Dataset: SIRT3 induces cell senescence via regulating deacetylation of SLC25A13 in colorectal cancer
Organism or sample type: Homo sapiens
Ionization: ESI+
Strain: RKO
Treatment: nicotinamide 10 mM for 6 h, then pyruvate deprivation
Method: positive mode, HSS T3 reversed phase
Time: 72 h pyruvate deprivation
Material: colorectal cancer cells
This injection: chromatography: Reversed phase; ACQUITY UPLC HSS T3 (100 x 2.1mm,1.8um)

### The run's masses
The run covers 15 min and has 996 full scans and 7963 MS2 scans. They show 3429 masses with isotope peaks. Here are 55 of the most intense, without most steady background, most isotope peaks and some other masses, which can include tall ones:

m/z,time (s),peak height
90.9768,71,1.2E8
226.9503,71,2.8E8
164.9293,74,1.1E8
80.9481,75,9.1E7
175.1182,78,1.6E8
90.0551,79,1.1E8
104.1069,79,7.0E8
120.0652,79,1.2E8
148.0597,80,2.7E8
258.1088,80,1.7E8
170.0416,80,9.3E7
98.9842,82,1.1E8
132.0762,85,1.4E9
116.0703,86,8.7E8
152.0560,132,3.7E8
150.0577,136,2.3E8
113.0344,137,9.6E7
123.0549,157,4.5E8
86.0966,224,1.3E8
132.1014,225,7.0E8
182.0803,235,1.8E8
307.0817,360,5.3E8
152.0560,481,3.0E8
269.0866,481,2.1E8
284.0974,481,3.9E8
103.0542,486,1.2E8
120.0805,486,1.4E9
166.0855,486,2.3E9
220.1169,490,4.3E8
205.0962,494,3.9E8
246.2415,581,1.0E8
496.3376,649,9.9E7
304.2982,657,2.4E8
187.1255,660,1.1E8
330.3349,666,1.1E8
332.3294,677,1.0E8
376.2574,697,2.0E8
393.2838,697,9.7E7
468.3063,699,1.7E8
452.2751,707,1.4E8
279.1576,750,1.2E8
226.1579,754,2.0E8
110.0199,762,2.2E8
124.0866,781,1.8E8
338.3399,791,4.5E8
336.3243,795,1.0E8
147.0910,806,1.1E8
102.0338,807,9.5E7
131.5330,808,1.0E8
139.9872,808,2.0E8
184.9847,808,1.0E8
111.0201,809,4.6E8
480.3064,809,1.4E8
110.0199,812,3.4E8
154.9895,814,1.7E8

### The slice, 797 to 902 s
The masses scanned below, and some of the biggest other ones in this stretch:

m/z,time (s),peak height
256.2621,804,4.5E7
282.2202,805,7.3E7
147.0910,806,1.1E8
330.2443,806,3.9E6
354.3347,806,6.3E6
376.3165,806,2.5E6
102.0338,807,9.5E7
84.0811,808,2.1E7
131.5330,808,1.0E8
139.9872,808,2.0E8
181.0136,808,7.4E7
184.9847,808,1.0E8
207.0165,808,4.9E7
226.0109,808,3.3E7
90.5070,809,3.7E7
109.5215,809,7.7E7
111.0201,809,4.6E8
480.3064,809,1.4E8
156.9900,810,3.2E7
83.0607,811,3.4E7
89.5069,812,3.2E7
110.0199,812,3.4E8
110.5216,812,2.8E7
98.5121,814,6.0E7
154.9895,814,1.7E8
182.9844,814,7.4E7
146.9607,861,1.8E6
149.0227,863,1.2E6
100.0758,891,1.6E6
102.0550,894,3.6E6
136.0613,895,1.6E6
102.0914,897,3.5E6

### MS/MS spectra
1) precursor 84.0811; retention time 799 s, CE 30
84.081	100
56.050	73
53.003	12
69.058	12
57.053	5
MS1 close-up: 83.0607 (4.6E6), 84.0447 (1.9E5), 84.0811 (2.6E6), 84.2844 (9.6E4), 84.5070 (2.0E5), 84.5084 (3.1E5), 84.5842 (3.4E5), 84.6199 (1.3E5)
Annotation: The ion is C5H10N+. (p = 0.91).
Candidates for C5H9N [M+H]+, with the chance of each:
- Pentanenitrile, CCCCC#N, p=30%
- 2-methyl-3-methylideneazetidine, C=C1CNC1C, p=4%
- not listed, p=66%
Peaks:
- 84.081 = precursor
- 56.050 = C3H6N+ (C2H4 lost)

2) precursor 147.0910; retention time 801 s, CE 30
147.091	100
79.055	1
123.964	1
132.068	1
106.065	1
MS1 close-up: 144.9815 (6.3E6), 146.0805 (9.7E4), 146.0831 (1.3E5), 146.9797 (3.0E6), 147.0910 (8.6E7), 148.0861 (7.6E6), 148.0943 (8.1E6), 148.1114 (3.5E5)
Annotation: The ion is C9H11N2+. (p = 1.00).
Peaks:
- 147.091 = precursor
- 132.068 = C8H8N2+•
- 106.065 = C7H8N+ (C2H3N lost)
- 79.055 = C6H7+ (C3H4N2 lost)

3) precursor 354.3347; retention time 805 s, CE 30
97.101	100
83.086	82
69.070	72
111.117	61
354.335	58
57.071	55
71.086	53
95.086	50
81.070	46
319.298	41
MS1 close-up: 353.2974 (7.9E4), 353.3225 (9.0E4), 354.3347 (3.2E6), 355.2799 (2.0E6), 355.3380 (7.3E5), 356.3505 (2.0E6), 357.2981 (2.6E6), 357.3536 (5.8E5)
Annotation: The ion is C22H44NO2+. (p = 1.00).
Peaks:
- 354.335 = precursor
- 319.298 = C22H39O+ (H2O + NH3 lost)
- 111.117 = C8H15+
- 97.101 = C7H13+
- 95.086 = C7H11+
- 83.086 = C6H11+
- 81.070 = C6H9+
- 71.086 = C5H11+
- 69.070 = C5H9+
- 57.071 = C4H9+

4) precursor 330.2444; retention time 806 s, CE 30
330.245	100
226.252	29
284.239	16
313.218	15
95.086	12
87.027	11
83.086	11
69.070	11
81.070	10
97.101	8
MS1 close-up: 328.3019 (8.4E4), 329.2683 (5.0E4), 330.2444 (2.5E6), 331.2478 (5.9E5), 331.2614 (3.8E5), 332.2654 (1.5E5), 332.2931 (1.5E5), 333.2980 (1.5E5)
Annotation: Ion C18H36NO2S+, likely [M+H]+ of C18H35NO2S; structure open. (p = 0.97). Likely class: Carboxylic acids and derivatives.
Candidates for C18H35NO2S [M+H]+, with the chance of each:
- CCCCCCCCCCCCCCC1NC(C(=O)O)CS1 (in silico), p=21%
- not listed, p=79%
Peaks:
- 330.245 = precursor
- 226.252 = C15H32N+ (C3H4O2S lost)
- 97.101 = C7H13+
- 95.086 = C7H11+
- 87.027 = C4H7S+
- 83.086 = C6H11+
- 81.070 = C6H9+
- 69.070 = C5H9+

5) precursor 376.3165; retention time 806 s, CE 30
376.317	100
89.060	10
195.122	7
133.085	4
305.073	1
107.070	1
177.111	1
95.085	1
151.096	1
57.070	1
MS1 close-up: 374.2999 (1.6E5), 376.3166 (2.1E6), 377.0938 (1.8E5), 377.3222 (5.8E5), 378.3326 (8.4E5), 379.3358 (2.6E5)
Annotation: The ion is C22H43NNaO2+. Another ion of the same compound would help confirm this. (p = 0.98).
Peaks:
- 376.317 = precursor
- 95.085 = C7H11+
- 57.070 = C4H9+

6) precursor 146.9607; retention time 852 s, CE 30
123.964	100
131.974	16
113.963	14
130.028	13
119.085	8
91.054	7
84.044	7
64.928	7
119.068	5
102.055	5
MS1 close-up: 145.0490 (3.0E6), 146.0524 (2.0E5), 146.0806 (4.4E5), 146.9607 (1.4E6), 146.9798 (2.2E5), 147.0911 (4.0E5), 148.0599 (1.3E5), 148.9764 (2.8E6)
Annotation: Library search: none. No confident formula.

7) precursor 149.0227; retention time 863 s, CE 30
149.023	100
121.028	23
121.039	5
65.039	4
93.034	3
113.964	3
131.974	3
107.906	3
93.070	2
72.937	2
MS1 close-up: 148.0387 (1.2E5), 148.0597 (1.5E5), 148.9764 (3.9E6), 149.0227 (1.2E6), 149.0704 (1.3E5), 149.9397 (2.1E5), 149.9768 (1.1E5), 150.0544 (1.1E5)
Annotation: The ion is C8H5O3+. (p = 1.00).
Peaks:
- 149.023 = precursor
- 121.028 = C7H5O2+ (CO lost)
- 93.034 = C6H5O+ (C2O2 lost)
- 65.039 = C5H5+ (C3O3 lost)

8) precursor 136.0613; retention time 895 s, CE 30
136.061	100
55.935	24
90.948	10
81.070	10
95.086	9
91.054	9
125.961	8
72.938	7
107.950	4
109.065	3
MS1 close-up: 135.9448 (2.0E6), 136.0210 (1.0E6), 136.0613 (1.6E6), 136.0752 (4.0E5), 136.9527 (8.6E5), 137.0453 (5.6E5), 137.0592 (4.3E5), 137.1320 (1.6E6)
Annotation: Best ion formula, uncertain: C5H6N5+. The spectrum may be mixed.

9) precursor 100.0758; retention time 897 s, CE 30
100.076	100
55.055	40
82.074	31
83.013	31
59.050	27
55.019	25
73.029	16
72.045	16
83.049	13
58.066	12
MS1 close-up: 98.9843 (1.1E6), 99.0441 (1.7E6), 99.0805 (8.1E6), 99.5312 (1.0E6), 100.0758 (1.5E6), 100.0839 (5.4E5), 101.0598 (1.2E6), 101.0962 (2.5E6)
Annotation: The ion is C5H10NO+. (p = 0.90).
Peaks:
- 100.076 = precursor
- 83.049 = C5H7O+ (NH3 lost)
- 72.045 = C3H6NO+ (C2H4 lost)
- 59.050 = C3H7O+ (C2H3N lost)
- 58.066 = C3H8N+ (C2H2O lost)
- 55.055 = C4H7+ (CH3NO lost)
- 55.019 = C3H3O+ (C2H7N lost)

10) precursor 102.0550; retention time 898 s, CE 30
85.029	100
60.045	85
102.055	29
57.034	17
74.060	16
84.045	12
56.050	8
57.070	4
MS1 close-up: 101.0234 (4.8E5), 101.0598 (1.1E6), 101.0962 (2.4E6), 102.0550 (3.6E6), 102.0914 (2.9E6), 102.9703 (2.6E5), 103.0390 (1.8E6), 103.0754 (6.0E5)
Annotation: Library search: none. No confident formula. Losses from the precursor: NH3 to 85.029, CO to 74.060, C2H2O to 60.045, CH3NO to 57.034. Low-mass fragments fit 85.029 C4H5O2+, 84.045 C4H6NO+.

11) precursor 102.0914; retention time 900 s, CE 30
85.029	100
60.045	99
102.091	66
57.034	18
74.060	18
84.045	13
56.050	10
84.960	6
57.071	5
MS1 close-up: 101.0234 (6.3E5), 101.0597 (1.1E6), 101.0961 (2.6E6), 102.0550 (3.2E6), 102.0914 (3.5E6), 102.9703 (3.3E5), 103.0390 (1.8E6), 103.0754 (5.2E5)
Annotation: The ion is C5H12NO+. (p = 0.90) The spectrum may be mixed.
Peaks:
- 102.091 = precursor
- 74.060 = C3H8NO+ (C2H4 lost)
- 60.045 = C2H6NO+ (C3H6 lost)
- 57.071 = C4H9+ (CH3NO lost)
- 57.034 = C3H5O+ (C2H7N lost)
- 56.050 = C3H6N+ (C2H6O lost)

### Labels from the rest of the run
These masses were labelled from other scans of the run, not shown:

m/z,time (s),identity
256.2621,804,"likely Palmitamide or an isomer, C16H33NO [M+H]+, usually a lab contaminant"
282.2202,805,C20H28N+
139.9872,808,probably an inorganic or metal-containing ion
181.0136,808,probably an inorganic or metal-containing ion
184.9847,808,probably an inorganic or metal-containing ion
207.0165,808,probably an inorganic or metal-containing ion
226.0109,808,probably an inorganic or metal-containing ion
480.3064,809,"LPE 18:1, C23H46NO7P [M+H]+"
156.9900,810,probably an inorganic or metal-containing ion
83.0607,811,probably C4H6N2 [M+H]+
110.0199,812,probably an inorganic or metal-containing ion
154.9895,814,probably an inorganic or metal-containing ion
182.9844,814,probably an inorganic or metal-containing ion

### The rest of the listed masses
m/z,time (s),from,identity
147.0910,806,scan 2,C9H11N2+
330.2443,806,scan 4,probably C18H35NO2S [M+H]+
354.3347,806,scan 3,C22H44NO2+
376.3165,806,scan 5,probably C22H43NNaO2+
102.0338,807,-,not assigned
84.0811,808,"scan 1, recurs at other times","C5H10N+ (perhaps background, or a peak's tail)"
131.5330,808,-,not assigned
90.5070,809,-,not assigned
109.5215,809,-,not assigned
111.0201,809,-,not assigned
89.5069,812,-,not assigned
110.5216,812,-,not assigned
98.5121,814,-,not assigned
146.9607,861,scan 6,not assigned
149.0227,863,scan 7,C8H5O3+
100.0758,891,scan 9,C5H10NO+
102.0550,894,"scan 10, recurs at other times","not assigned (perhaps background, or a peak's tail)"
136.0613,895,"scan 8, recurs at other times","tentatively C5H6N5+ (the spectrum may be mixed) (perhaps background, or a peak's tail)"
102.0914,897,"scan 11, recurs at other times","C5H12NO+ (the spectrum may be mixed) (perhaps background, or a peak's tail)"